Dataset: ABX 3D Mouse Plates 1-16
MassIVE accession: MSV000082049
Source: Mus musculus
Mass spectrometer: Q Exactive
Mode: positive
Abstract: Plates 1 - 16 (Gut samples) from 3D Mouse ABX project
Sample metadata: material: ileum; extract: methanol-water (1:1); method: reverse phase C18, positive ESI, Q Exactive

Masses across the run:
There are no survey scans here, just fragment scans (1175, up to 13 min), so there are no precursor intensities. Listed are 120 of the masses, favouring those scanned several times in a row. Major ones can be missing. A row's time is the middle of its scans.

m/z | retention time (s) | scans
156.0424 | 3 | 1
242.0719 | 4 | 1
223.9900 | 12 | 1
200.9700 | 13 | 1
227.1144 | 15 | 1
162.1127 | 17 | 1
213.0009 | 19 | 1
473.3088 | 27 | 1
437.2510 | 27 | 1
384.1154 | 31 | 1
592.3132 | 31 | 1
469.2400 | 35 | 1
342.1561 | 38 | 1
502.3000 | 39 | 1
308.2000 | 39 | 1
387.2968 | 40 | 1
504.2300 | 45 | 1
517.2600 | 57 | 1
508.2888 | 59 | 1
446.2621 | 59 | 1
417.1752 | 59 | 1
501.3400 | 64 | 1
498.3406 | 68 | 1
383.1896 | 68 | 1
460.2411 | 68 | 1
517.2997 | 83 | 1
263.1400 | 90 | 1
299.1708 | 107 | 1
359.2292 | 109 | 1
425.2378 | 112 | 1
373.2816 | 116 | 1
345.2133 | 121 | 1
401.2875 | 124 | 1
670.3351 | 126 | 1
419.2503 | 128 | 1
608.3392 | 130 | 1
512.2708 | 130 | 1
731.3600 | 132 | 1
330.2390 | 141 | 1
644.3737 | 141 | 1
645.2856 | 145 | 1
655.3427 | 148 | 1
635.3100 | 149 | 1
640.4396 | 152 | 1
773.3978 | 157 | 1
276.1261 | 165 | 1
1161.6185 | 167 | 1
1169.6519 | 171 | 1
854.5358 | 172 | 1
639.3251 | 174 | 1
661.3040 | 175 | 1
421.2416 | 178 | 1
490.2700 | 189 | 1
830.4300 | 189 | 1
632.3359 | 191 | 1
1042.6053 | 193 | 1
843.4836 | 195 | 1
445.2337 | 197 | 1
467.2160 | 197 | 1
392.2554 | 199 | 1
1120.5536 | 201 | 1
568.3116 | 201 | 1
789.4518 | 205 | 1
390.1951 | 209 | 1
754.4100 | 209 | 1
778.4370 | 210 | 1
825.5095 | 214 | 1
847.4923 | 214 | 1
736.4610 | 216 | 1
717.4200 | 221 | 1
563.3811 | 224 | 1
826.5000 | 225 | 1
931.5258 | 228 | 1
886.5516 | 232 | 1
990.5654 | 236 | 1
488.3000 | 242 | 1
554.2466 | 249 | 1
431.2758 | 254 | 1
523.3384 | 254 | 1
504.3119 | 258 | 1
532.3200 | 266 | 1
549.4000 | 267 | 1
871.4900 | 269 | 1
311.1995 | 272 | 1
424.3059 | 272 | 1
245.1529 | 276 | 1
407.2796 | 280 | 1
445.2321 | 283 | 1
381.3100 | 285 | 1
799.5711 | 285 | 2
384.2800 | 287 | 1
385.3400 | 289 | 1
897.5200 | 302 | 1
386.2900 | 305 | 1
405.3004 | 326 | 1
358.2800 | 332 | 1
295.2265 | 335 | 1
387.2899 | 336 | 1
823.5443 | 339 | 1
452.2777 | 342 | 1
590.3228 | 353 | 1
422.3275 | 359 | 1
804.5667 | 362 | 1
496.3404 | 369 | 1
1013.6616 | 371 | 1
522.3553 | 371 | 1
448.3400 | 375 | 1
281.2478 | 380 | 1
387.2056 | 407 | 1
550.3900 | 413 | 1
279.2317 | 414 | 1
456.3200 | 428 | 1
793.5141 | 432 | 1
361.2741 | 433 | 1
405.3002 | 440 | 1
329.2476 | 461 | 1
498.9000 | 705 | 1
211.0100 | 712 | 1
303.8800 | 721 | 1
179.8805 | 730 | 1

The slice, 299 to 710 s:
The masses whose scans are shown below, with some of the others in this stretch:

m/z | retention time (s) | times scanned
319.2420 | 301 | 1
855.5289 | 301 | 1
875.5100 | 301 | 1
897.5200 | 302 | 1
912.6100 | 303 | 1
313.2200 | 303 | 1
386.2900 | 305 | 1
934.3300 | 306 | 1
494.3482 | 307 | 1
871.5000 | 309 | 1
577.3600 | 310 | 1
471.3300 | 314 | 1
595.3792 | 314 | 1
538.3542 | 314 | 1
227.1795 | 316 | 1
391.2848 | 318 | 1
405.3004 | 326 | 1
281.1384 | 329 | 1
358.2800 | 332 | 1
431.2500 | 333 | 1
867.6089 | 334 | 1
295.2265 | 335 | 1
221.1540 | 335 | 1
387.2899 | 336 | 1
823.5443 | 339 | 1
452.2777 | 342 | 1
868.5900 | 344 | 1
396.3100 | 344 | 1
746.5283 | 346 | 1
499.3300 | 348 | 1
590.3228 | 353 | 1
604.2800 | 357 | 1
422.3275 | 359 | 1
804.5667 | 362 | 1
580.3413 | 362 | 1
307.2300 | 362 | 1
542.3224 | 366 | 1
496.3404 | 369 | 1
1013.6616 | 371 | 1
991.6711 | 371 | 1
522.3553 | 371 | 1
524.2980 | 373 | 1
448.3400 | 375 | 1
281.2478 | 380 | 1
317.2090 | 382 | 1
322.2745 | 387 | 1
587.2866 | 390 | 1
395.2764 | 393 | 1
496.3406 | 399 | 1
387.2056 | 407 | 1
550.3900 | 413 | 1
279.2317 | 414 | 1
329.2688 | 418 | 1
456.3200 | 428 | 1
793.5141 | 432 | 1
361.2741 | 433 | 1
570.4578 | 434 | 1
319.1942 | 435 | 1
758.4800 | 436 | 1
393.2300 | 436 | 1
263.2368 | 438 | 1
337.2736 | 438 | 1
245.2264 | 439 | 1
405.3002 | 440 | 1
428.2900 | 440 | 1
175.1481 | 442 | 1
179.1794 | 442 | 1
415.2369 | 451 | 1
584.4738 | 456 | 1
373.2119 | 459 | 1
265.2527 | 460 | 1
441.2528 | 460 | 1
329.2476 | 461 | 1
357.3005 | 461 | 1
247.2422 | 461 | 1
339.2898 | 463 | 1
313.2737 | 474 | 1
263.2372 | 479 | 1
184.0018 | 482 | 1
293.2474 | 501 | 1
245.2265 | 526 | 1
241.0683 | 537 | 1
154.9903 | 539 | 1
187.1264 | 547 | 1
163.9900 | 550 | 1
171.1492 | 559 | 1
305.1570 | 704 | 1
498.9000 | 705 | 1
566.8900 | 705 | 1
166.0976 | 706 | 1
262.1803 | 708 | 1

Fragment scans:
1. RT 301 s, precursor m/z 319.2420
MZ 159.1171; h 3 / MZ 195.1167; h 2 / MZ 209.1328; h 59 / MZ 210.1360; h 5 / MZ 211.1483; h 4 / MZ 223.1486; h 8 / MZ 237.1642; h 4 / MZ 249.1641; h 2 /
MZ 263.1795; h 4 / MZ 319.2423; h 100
Best ion formula, uncertain: C24H31+. This scan alone may not settle the call. (p = 0.74).
Fragment ions:
- 159.1171 C12H15+
- 209.1328 C16H17+
- 211.1483 C16H19+
- 223.1486 C17H19+ loss of C7H12
- 237.1642 C18H21+ loss of C6H10
- 263.1795 C20H23+ loss of C4H8
- 319.2423 C24H31+ (precursor)

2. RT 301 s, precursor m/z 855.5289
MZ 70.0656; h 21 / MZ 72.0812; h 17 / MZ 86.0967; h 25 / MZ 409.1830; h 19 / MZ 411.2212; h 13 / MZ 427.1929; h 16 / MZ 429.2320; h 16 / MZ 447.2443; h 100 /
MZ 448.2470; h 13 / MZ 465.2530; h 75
Fragments with one fitting formula: 86.0967 C5H12N+, 72.0812 C4H10N+, 70.0656 C4H8N+.

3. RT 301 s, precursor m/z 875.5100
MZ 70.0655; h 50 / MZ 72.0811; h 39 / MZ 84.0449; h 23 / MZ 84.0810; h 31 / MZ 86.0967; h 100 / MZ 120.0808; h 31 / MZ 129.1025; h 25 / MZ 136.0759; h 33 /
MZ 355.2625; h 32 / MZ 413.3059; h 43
Fragments with one fitting formula: 136.0759 C8H10NO+, 120.0808 C8H10N+, 86.0967 C5H12N+, 84.0810 C5H10N+, 84.0449 C4H6NO+, 72.0811 C4H10N+, 70.0655 C4H8N+.

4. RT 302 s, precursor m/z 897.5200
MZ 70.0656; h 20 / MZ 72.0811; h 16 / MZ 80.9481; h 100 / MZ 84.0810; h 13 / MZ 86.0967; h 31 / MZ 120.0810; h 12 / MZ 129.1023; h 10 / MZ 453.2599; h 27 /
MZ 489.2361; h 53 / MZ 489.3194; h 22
Fragments with one fitting formula: 120.0810 C8H10N+, 86.0967 C5H12N+, 84.0810 C5H10N+, 72.0811 C4H10N+, 70.0656 C4H8N+.

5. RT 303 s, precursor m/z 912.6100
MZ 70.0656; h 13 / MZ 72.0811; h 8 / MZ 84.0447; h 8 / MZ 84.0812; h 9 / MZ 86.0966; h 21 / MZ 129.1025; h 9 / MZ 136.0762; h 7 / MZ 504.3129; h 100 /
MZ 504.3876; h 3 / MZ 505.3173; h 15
Fragments with one fitting formula: 136.0762 C8H10NO+, 86.0966 C5H12N+, 84.0812 C5H10N+, 84.0447 C4H6NO+, 72.0811 C4H10N+, 70.0656 C4H8N+.

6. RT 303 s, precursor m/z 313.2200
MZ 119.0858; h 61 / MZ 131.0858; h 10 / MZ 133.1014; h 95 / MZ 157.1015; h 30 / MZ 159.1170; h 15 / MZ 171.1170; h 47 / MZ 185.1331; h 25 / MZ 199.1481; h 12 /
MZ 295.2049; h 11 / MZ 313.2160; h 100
Tentative formulas, best first: C18H33O2S+, score 0.09.

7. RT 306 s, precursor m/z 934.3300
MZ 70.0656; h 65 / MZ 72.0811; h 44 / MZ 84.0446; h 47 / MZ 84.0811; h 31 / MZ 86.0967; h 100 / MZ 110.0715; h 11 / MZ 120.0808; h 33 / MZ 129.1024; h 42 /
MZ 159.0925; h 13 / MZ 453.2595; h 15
Fragments with one fitting formula: 159.0925 C10H11N2+, 120.0808 C8H10N+, 110.0715 C5H8N3+, 86.0967 C5H12N+, 84.0811 C5H10N+, 84.0446 C4H6NO+, 72.0811 C4H10N+, 70.0656 C4H8N+.

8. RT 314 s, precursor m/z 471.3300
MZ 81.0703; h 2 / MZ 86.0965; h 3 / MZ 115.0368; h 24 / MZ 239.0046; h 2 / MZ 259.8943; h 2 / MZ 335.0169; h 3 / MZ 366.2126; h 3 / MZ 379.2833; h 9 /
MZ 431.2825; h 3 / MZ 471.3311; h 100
Fragments with one fitting formula: 86.0965 C5H12N+, 81.0703 C6H9+.

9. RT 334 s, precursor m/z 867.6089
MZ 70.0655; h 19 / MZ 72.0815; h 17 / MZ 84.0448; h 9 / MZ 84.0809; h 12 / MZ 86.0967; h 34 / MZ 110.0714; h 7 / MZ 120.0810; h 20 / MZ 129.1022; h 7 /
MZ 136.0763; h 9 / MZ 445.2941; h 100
Fragments with one fitting formula: 136.0763 C8H10NO+, 120.0810 C8H10N+, 110.0714 C5H8N3+, 86.0967 C5H12N+, 84.0809 C5H10N+, 84.0448 C4H6NO+, 72.0815 C4H10N+, 70.0655 C4H8N+.

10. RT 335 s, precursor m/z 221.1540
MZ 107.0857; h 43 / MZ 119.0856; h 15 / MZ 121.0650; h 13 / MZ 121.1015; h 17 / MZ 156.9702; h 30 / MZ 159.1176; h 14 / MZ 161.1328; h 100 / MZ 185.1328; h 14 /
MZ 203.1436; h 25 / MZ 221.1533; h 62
Likely formula C14H20O2 ([M+H]+, ion C14H21O2+). (p = 0.82).
Fragment ions:
- 107.0857 C8H11+
- 119.0856 C9H11+
- 121.0650 C8H9O+
- 121.1015 C9H13+
- 159.1176 C12H15+ loss of C2H6O2
- 161.1328 C12H17+ loss of C2H4O2
- 185.1328 C14H17+ loss of 2 H2O
- 203.1436 C14H19O+ loss of H2O
- 221.1533 C14H21O2+ (precursor)

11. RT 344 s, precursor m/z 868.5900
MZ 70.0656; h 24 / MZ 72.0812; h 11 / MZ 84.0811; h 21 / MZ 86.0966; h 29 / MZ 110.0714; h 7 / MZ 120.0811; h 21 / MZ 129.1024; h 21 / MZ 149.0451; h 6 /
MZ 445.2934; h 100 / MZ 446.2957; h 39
Fragments with one fitting formula: 120.0811 C8H10N+, 110.0714 C5H8N3+, 86.0966 C5H12N+, 84.0811 C5H10N+, 72.0812 C4H10N+, 70.0656 C4H8N+.

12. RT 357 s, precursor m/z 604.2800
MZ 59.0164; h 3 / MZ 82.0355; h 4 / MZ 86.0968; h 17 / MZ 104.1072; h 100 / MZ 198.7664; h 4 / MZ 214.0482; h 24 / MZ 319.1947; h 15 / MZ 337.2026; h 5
Fragments with one fitting formula: 104.1072 C5H14NO+, 86.0968 C5H12N+. Tentative formulas, best first: C28H46NO11S+, score 0.08.

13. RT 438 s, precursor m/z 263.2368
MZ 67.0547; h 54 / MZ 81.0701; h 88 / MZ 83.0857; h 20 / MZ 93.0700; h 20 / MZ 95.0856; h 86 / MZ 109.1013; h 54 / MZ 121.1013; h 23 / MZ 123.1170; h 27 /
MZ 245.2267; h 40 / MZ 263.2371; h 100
The ion is C18H31O+. (p = 1.00). Class: Fatty Acyls.
Fragment ions:
- 67.0547 C5H7+
- 81.0701 C6H9+
- 83.0857 C6H11+
- 93.0700 C7H9+
- 95.0856 C7H11+
- 109.1013 C8H13+
- 121.1013 C9H13+
- 123.1170 C9H15+
- 245.2267 C18H29+ loss of H2O
- 263.2371 C18H31O+ (precursor)

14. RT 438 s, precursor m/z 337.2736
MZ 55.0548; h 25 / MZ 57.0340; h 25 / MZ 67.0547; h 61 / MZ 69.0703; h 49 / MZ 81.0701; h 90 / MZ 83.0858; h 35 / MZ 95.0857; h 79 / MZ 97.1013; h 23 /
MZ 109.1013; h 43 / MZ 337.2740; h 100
The ion is C21H37O3+. (p = 1.00).
Fragment ions:
- 55.0548 C4H7+
- 57.0340 C3H5O+
- 67.0547 C5H7+
- 69.0703 C5H9+
- 81.0701 C6H9+
- 83.0858 C6H11+
- 95.0857 C7H11+
- 97.1013 C7H13+
- 109.1013 C8H13+
- 337.2740 C21H37O3+ (precursor)

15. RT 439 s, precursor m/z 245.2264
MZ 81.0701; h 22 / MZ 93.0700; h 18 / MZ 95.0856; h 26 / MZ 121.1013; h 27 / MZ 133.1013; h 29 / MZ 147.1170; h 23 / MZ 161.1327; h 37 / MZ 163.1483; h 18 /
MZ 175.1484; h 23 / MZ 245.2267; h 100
The ion is C18H29+. (p = 1.00).
Fragment ions:
- 81.0701 C6H9+
- 93.0700 C7H9+
- 95.0856 C7H11+
- 121.1013 C9H13+
- 133.1013 C10H13+
- 147.1170 C11H15+ loss of C7H14
- 161.1327 C12H17+ loss of C6H12
- 163.1483 C12H19+ loss of C6H10
- 175.1484 C13H19+ loss of C5H10
- 245.2267 C18H29+ (precursor)

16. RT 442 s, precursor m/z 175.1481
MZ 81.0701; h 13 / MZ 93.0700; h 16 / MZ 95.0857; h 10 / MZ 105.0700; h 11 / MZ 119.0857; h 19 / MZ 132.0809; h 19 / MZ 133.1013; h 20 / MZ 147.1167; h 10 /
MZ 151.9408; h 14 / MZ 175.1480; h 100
The ion is C13H19+. (p = 1.00).
Fragment ions:
- 81.0701 C6H9+ loss of C7H10
- 93.0700 C7H9+ loss of C6H10
- 95.0857 C7H11+ loss of C6H8
- 105.0700 C8H9+ loss of C5H10
- 119.0857 C9H11+ loss of C4H8
- 133.1013 C10H13+ loss of C3H6
- 147.1167 C11H15+ loss of C2H4
- 175.1480 C13H19+ (precursor)

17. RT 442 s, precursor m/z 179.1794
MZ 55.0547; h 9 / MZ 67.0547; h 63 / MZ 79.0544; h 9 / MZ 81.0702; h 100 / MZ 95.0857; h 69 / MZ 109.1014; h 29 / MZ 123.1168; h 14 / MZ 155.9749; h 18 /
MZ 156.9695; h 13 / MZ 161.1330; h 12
The ion is C13H23+. (p = 1.00).
Fragment ions:
- 55.0547 C4H7+
- 67.0547 C5H7+
- 79.0544 C6H7+
- 81.0702 C6H9+ loss of C7H14
- 95.0857 C7H11+ loss of C6H12
- 109.1014 C8H13+ loss of C5H10
- 123.1168 C9H15+ loss of C4H8

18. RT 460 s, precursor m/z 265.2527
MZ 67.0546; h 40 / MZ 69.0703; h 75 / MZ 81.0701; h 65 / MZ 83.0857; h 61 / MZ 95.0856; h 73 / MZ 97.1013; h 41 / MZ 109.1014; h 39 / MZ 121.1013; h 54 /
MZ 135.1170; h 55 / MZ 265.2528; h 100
The ion is C18H33O+. (p = 1.00). Class: Fatty Acyls.
Fragment ions:
- 67.0546 C5H7+
- 69.0703 C5H9+
- 81.0701 C6H9+
- 83.0857 C6H11+
- 95.0856 C7H11+
- 97.1013 C7H13+
- 109.1014 C8H13+
- 121.1013 C9H13+
- 135.1170 C10H15+
- 265.2528 C18H33O+ (precursor)

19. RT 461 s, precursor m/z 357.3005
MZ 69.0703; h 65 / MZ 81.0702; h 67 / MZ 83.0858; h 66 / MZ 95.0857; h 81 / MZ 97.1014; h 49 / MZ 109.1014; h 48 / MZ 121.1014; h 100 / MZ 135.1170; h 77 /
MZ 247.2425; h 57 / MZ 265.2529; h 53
A weak lead: MG 18:1, C21H40O4, [M+H]+. (p = 0.51).
Fragment ions:
- 69.0703 C5H9+
- 81.0702 C6H9+
- 83.0858 C6H11+
- 95.0857 C7H11+
- 97.1014 C7H13+
- 109.1014 C8H13+
- 121.1014 C9H13+
- 135.1170 C10H15+
- 247.2425 C18H31+
- 265.2529 C18H33O+ loss of C3H8O3

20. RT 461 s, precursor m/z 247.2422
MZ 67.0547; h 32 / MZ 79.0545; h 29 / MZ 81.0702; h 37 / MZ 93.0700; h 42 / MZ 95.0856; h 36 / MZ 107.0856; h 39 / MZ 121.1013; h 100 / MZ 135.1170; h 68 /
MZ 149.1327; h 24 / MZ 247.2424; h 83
The ion is C18H31+. (p = 1.00).
Fragment ions:
- 67.0547 C5H7+
- 79.0545 C6H7+
- 81.0702 C6H9+
- 93.0700 C7H9+
- 95.0856 C7H11+
- 107.0856 C8H11+
- 121.1013 C9H13+
- 135.1170 C10H15+
- 149.1327 C11H17+ loss of C7H14
- 247.2424 C18H31+ (precursor)

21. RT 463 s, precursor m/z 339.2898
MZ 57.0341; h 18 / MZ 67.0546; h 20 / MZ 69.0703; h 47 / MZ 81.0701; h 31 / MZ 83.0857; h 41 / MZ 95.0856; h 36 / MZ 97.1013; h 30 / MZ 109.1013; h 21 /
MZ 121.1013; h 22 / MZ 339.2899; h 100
Comes out with scan 19, and together they fit one molecule, C21H40O4, as [M+H]+ there and [M+H-H2O]+ here. That would make the ion C21H39O3+.
Fragment ions:
- 57.0341 C3H5O+
- 67.0546 C5H7+
- 69.0703 C5H9+
- 81.0701 C6H9+
- 83.0857 C6H11+
- 95.0856 C7H11+
- 97.1013 C7H13+
- 109.1013 C8H13+
- 121.1013 C9H13+
- 339.2899 C21H39O3+ (precursor)

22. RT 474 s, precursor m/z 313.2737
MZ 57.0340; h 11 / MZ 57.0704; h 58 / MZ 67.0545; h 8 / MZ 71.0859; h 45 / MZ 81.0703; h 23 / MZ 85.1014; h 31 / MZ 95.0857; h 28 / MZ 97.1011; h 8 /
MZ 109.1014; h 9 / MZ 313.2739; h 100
The ion is C19H37O3+. (p = 1.00). Class: Glycerolipids.
Fragment ions:
- 57.0340 C3H5O+
- 57.0704 C4H9+
- 67.0545 C5H7+
- 71.0859 C5H11+
- 81.0703 C6H9+
- 85.1014 C6H13+
- 95.0857 C7H11+
- 97.1011 C7H13+
- 109.1014 C8H13+
- 313.2739 C19H37O3+ (precursor)

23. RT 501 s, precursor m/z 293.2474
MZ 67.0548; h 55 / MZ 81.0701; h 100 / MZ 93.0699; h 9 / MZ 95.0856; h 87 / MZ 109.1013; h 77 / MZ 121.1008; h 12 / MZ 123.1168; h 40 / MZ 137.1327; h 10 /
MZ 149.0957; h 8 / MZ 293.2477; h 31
The ion is C19H33O2+. (p = 1.00).
Fragment ions:
- 67.0548 C5H7+
- 81.0701 C6H9+
- 93.0699 C7H9+
- 95.0856 C7H11+
- 109.1013 C8H13+
- 121.1008 C9H13+
- 123.1168 C9H15+
- 137.1327 C10H17+
- 149.0957 C10H13O+
- 293.2477 C19H33O2+ (precursor)

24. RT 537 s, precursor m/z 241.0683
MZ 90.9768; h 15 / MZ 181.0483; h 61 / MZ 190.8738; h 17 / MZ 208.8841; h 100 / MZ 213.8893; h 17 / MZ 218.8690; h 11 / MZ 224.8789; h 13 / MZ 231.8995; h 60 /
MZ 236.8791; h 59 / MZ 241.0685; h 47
The ion is C9H14NaO6+. Much of the strong signal is not assigned to this ion.

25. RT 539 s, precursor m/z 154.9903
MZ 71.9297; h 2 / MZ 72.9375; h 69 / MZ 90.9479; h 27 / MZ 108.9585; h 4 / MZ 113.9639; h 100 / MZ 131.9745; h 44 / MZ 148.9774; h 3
Likely inorganic or metal-containing ion. (p = 0.80)

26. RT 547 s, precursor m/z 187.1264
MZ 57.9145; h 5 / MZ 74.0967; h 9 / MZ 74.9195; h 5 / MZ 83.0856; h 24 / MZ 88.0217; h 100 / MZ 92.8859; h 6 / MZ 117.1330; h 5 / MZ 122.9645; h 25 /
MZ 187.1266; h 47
[M+H]+ of C9H18N2S; best candidate, uncertain: 3-cyclohexyl-1,1-dimethylthiourea, CN(C)C(=S)NC1CCCCC1. (p = 0.62).
Possible structures for C9H18N2S [M+H]+ (probability):
- 3-cyclohexyl-1,1-dimethylthiourea, CN(C)C(=S)NC1CCCCC1 62%
- something else 38%
Fragment ions:
- 74.0967 C4H12N+
- 83.0856 C6H11+
- 88.0217 C3H6NS+ loss of C6H13N
- 187.1266 C9H19N2S+ (precursor)

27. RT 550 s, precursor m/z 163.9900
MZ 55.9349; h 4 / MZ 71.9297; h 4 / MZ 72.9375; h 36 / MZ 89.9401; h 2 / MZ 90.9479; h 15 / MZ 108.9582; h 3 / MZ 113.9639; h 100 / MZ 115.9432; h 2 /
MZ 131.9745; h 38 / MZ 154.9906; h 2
Likely inorganic or metal-containing ion. (p = 0.80)

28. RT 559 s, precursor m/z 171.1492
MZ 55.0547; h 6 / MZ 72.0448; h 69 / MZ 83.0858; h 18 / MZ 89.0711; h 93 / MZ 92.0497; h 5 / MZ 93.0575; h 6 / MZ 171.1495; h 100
Likely formula C9H18N2O ([M+H]+, ion C9H19N2O+). (p = 0.90).
Possible structures for C9H18N2O [M+H]+ (probability):
- 3-Cyclohexyl-1,1-dimethylurea, CN(C)C(=O)NC1CCCCC1 28%
- something else 72%
Fragment ions:
- 55.0547 C4H7+
- 72.0448 C3H6NO+ loss of C6H13N
- 83.0858 C6H11+ loss of C3H8N2O
- 89.0711 C3H9N2O+ loss of C6H10
- 92.0497 C6H6N+
- 171.1495 C9H19N2O+ (precursor)

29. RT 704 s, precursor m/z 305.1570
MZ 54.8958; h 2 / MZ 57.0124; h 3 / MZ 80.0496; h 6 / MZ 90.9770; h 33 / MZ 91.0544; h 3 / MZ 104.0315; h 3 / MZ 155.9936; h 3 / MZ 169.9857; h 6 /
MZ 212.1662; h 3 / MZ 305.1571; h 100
Fragments with one fitting formula: 91.0544 C7H7+, 80.0496 C5H6N+.

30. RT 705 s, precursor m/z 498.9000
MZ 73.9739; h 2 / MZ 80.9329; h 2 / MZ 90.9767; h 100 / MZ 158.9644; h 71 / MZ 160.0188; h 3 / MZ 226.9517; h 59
Likely salt cluster ion. (p = 0.96)

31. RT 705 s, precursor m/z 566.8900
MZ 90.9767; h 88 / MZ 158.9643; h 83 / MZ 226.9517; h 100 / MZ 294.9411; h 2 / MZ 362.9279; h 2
Likely salt cluster ion. (p = 0.80)

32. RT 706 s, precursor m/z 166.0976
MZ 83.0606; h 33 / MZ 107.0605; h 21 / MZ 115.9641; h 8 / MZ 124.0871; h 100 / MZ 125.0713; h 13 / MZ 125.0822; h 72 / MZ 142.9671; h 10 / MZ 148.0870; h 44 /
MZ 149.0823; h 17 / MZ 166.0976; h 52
Likely formula C8H11N3O ([M+H]+, ion C8H12N3O+). (p = 0.98).
Fragment ions:
- 83.0606 C4H7N2+ loss of C4H5NO
- 107.0605 C6H7N2+ loss of C2H5NO
- 124.0871 C6H10N3+ loss of C2H2O
- 125.0713 C6H9N2O+ loss of C2H3N
- 148.0870 C8H10N3+ loss of H2O
- 166.0976 C8H12N3O+ (precursor)

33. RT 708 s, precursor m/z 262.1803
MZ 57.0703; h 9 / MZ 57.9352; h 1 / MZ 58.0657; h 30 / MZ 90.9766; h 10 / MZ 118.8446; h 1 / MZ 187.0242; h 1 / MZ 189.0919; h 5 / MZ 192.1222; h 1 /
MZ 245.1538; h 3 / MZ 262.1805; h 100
The ion is C16H24NO2+. (p = 1.00).
Fragment ions:
- 57.0703 C4H9+
- 58.0657 C3H8N+
- 189.0919 C12H13O2+ loss of C4H11N
- 245.1538 C16H21O2+ loss of NH3
- 262.1805 C16H24NO2+ (precursor)

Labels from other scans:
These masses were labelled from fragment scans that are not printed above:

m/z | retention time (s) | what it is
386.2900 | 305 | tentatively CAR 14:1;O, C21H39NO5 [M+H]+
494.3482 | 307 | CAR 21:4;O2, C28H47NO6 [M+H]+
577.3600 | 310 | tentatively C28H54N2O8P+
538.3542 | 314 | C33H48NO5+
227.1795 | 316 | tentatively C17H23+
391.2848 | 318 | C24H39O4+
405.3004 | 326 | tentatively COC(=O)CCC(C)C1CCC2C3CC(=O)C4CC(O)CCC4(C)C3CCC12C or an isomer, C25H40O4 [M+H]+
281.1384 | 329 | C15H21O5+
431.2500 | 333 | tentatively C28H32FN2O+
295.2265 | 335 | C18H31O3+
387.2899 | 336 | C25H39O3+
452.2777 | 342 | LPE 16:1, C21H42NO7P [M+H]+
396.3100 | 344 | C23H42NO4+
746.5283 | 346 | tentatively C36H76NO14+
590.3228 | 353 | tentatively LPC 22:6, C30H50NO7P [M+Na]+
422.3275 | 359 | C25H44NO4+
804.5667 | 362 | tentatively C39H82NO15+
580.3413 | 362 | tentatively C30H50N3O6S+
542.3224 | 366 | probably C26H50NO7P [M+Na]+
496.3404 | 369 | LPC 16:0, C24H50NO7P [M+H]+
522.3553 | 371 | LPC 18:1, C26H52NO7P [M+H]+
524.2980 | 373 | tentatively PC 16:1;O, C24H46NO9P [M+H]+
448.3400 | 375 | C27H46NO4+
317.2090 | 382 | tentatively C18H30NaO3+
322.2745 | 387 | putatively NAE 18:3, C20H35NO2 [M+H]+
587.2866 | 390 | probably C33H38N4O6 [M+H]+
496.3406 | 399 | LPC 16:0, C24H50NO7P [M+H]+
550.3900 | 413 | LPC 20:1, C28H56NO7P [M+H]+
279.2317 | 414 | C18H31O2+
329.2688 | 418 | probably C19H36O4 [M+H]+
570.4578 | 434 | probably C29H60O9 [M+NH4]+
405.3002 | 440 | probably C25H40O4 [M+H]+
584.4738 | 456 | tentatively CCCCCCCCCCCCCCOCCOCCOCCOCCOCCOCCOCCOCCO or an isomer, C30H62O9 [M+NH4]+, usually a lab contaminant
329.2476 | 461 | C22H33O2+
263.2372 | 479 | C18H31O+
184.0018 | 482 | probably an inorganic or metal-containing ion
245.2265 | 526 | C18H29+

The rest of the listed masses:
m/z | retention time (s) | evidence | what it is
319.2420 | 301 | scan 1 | tentatively C24H31+
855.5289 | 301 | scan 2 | not assigned
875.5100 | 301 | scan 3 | not assigned
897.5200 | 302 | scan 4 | not assigned
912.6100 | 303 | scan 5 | not assigned
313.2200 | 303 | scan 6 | not assigned
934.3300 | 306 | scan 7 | not assigned
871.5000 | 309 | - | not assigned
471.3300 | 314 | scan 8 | not assigned
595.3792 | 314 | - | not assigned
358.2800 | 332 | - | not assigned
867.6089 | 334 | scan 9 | not assigned
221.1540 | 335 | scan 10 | probably C14H20O2 [M+H]+
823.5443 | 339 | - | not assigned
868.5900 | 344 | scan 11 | not assigned
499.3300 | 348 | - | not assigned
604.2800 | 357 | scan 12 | not assigned
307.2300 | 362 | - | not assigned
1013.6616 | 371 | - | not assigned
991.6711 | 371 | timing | probably [2M+H]+ of the molecule that gives 496.3404 (LPC 16:0)
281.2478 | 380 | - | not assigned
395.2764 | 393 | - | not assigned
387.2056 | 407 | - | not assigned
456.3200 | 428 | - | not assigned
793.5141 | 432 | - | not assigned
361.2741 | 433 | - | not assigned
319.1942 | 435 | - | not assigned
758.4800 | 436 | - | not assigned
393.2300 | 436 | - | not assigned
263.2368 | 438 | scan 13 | C18H31O+
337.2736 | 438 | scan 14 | C21H37O3+
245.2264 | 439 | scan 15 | C18H29+
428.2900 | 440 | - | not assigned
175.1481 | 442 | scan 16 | C13H19+
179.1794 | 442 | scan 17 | C13H23+
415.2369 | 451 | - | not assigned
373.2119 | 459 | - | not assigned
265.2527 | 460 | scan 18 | C18H33O+
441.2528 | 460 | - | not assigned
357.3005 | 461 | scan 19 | tentatively MG 18:1, C21H40O4 [M+H]+
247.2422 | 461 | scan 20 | C18H31+
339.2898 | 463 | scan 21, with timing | probably [M+H-H2O]+ of the molecule that gives 357.3005 (tentatively MG 18:1)
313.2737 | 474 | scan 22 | C19H37O3+
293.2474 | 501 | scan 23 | C19H33O2+
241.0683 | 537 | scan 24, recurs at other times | probably C9H14NaO6+ (the spectrum may be mixed) (perhaps background, or a peak's tail)
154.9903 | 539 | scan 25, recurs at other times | probably an inorganic or metal-containing ion (perhaps background, or a peak's tail)
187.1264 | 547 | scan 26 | tentatively 3-cyclohexyl-1,1-dimethylthiourea, C9H18N2S [M+H]+
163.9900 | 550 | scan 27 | probably an inorganic or metal-containing ion
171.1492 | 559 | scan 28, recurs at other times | probably C9H18N2O [M+H]+ (perhaps background, or a peak's tail)
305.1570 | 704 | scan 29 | not assigned
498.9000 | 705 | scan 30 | probably a salt cluster ion
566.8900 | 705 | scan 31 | probably a salt cluster ion
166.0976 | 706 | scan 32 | probably C8H11N3O [M+H]+
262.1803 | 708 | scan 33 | C16H24NO2+

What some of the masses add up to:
- At 369 s, 2 masses probably come from one molecule, LPC 16:0 (C24H50NO7P): 496.3404 [M+H]+ and 991.6711 [2M+H]+.
- At 461 s, 2 masses probably come from one molecule, tentatively MG 18:1 (C21H40O4): 357.3005 [M+H]+ and 339.2898 [M+H-H2O]+.